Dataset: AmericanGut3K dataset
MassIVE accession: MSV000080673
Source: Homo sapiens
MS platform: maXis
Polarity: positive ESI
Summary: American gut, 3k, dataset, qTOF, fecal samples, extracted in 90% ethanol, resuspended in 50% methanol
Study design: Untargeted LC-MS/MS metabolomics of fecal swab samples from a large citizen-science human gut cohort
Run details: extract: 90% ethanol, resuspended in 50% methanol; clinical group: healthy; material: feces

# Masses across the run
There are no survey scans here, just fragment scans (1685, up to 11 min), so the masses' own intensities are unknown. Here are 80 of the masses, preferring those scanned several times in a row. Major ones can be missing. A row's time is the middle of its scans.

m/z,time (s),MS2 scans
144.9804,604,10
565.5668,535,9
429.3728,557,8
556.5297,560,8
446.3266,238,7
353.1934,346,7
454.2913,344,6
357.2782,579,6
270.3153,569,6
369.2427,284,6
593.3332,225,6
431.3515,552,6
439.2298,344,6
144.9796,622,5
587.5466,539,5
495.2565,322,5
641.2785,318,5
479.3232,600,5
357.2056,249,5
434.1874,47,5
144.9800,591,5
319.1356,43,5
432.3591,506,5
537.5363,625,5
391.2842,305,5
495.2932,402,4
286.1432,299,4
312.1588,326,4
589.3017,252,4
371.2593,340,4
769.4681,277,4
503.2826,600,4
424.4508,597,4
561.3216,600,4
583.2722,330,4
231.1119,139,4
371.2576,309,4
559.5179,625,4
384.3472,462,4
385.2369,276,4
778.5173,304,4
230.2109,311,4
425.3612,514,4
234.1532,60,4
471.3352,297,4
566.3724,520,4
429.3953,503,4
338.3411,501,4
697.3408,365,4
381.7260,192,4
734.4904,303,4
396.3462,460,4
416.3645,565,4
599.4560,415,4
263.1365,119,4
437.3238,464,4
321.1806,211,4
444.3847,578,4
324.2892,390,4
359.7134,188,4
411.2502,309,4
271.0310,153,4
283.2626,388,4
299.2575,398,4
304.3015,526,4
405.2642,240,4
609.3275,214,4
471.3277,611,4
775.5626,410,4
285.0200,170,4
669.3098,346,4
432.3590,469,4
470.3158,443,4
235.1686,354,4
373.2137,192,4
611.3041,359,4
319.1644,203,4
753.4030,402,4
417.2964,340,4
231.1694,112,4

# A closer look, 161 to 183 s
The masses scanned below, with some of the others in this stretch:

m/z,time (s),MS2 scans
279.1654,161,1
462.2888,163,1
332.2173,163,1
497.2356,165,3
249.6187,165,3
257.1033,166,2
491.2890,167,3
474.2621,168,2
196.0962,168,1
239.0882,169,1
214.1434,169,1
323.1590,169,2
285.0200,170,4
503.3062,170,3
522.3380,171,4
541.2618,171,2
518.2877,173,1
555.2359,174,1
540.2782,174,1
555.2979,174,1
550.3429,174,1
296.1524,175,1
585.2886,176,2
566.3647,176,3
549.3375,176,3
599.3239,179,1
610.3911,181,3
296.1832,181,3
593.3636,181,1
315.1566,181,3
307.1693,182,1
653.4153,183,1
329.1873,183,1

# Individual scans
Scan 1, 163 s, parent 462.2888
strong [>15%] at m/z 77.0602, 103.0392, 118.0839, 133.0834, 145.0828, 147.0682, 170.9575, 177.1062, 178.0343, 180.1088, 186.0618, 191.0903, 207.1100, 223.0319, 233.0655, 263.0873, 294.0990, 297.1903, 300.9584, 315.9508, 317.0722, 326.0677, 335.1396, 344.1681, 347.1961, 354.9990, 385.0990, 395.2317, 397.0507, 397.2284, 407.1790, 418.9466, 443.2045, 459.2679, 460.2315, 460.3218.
Tentative composition C19H44NO11+. This scan alone may not settle the call. Some main peaks are unassigned, so the spectrum may be mixed.

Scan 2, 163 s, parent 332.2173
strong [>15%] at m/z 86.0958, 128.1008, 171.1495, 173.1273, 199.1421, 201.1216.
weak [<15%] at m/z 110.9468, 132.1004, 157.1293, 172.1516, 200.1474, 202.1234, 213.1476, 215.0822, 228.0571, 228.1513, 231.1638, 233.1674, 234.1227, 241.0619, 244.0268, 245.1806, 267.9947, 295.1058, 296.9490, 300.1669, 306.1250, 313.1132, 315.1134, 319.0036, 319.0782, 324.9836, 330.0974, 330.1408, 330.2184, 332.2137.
Tentative composition C15H30N3O5+. Confidence 0.81.
Chance of each structure for C15H29N3O5 [M+H]+:
0.18 Ser-Leu-Leu, CC(C)CC(NC(=O)C(CC(C)C)NC(=O)C(N)CO)C(=O)O
0.14 Ser-Ile-Ile, CCC(C)C(NC(=O)C(NC(=O)C(N)CO)C(C)CC)C(=O)O
0.08 Ser-Leu-Ile, CCC(C)C(NC(=O)C(CC(C)C)NC(=O)C(N)CO)C(=O)O
0.08 Ser-Ile-Leu, CCC(C)C(NC(=O)C(N)CO)C(=O)NC(CC(C)C)C(=O)O
0.08 Thr-Val-Leu, CC(C)CC(NC(=O)C(NC(=O)C(N)C(C)O)C(C)C)C(=O)O
0.44 something else
Assigned peaks:
86.0958 C5H12N+
132.1004 C6H14NO2+
173.1273 C8H17N2O2+
199.1421 C10H19N2O2+
201.1216 C9H17N2O3+
213.1476 C12H21O3+
234.1227 C12H16N3O2+
300.1669 C14H24N2O5+•
332.2137 C15H30N3O5+ precursor

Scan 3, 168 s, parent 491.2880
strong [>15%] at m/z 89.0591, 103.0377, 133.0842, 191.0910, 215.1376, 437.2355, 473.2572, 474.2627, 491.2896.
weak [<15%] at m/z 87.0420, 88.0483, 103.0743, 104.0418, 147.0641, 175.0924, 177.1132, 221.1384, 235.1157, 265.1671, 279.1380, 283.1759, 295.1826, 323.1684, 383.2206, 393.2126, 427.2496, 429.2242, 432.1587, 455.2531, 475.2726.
Low-mass fragments fit 103.0377 C4H7O3+, 89.0591 C4H9O2+. Possible markers: 89.0591 (polyethylene glycol unit).

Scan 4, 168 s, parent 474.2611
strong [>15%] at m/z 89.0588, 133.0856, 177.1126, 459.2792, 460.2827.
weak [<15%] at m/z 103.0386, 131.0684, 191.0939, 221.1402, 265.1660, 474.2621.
Low-mass fragments fit 133.0856 C6H13O3+, 103.0386 C4H7O3+, 89.0588 C4H9O2+. Possible markers: 133.0856 (polyethylene glycol unit), 89.0588 (polyethylene glycol unit).

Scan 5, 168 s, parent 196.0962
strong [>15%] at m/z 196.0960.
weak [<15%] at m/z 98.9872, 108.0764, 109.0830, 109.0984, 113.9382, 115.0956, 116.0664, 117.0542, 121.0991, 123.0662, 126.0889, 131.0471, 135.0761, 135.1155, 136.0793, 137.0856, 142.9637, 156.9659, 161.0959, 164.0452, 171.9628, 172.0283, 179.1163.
Tentative composition C10H14NO3+.

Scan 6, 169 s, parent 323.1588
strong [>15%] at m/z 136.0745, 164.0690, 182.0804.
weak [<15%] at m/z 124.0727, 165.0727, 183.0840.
Tentative composition C16H23N2O5+. Confidence 0.51.
Assigned peaks:
136.0745 C8H10NO+
164.0690 C9H10NO2+
182.0804 C9H12NO3+

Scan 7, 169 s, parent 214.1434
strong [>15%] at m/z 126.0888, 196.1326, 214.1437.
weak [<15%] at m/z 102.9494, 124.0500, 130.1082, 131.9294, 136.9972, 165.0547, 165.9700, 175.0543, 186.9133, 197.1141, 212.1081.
C11H20NO3+; most likely C11H19NO3 as [M+H]+. No structure assigned. Some main peaks are unassigned, so the spectrum may be mixed.

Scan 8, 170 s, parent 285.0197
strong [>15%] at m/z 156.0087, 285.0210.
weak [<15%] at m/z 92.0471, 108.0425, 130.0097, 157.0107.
Likely Sulfachloropyridazine, Nc1ccc(S(=O)(=O)Nc2ccc(Cl)nn2)cc1 or a close isomer (C10H9ClN4O2S, [M+H]+). Confidence 0.82. Likely class: Benzene and substituted derivatives. This scan alone may not settle the call.
Assigned peaks:
108.0425 C4H4N4+•
285.0210 C10H10ClN4O2S+ precursor

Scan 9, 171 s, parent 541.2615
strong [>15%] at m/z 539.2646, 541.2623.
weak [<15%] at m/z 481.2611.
Tentative composition C22H46KO12+. This scan alone may not settle the call.

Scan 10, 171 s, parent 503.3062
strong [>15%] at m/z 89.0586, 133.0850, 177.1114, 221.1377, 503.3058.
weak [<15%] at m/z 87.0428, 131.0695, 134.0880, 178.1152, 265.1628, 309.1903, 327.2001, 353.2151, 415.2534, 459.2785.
Putatively undecaethylene glycol (C22H46O12, [M+H]+): C(COCCOCCOCCOCCOCCO)OCCOCCOCCOCCOCCO. Class: Organooxygen compounds.
Assigned peaks:
87.0428 C4H7O2+
89.0586 C4H9O2+ (*CCOCCO)
131.0695 C6H11O3+
133.0850 C6H13O3+ (*CCOCCOCCO)
177.1114 C8H17O4+ (*CCOCCOCCOCCO)
221.1377 C10H21O5+ (*CCOCCOCCOCCOCCO)
265.1628 C12H25O6+ (*CCOCCOCCOCCOCCOCCO)
327.2001 C14H31O8+ (*OCCOCCOCCOCCOCCOCCOCCO)
503.3058 C22H47O12+ precursor

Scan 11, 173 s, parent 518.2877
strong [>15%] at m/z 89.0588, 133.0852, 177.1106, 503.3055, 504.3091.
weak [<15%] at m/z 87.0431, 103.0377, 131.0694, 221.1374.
Low-mass fragments fit 103.0377 C4H7O3+, 89.0588 C4H9O2+. Possible markers: 89.0588 (polyethylene glycol unit).

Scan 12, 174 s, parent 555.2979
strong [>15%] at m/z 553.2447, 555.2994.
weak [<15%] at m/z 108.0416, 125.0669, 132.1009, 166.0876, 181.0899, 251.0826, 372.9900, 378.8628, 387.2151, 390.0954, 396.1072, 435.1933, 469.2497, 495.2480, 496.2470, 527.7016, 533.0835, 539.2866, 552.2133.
Tentative composition C23H48NaO13+. This ion alone may not settle the call.

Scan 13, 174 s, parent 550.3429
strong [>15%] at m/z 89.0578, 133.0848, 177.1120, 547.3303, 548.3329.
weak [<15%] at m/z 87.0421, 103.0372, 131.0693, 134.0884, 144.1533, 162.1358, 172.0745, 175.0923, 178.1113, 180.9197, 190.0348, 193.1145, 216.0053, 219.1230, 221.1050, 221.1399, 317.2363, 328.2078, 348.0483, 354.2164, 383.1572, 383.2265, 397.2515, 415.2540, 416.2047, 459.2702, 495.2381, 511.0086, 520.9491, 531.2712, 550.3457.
The ion is C23H52NO13+. This scan alone may not settle the call.

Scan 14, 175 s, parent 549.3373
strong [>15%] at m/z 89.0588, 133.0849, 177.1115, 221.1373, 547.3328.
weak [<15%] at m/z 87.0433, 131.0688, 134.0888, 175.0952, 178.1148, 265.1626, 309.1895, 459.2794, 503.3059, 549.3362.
Low-mass fragments fit 89.0588 C4H9O2+, 87.0433 C4H7O2+. Possible markers: 89.0588 (polyethylene glycol unit).

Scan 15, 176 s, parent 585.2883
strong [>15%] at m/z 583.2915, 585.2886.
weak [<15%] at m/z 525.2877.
Tentative composition C24H50KO13+. This scan alone may not settle the call.

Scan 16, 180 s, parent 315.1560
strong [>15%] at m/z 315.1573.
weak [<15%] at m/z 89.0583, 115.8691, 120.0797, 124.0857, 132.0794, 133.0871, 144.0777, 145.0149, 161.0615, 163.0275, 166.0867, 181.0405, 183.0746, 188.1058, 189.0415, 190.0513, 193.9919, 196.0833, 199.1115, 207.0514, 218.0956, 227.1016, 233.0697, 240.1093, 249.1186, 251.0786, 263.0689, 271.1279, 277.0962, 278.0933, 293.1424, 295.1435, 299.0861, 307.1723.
Low-mass fragments fit 132.0794 C9H10N+, 124.0857 C6H10N3+, 120.0797 C8H10N+, 89.0583 C4H9O2+. Possible markers: 120.0797 (phenylalanine immonium), 89.0583 (polyethylene glycol unit).

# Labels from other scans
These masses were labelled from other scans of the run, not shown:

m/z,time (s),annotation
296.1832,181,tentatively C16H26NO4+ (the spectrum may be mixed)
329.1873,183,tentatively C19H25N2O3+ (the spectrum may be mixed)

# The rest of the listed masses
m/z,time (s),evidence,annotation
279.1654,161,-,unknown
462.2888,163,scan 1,tentatively C19H44NO11+ (the spectrum may be mixed)
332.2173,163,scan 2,tentatively C15H30N3O5+
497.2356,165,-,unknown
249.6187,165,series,"likely an ethoxylated polymer, in a series with steps of C2H4O"
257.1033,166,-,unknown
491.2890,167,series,"likely an ethoxylated polymer, in a series with steps of C2H4O"
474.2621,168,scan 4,unknown
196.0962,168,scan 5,tentatively C10H14NO3+
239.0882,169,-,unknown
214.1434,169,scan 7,probably C11H19NO3 [M+H]+ (the spectrum may be mixed)
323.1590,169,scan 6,tentatively C16H23N2O5+
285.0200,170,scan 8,"likely Sulfachloropyridazine or an isomer, C10H9ClN4O2S [M+H]+, often an added standard"
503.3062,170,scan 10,"putatively undecaethylene glycol, C22H46O12 [M+H]+, usually a lab contaminant"
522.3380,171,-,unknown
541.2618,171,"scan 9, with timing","probably [M+K]+ of the molecule that gives 503.3062 (putatively undecaethylene glycol), usually a lab contaminant"
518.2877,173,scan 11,unknown
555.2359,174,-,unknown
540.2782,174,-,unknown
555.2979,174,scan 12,tentatively C23H48NaO13+
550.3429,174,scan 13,probably C23H52NO13+
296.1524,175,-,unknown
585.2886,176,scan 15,tentatively C24H50KO13+
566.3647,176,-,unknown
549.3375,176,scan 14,unknown
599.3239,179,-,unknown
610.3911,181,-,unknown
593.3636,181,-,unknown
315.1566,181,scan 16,unknown
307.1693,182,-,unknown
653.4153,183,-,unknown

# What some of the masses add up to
- At 170 s, 2 masses probably come from one molecule, putatively undecaethylene glycol (C22H46O12), usually a lab contaminant: 503.3062 [M+H]+ and 541.2618 [M+K]+.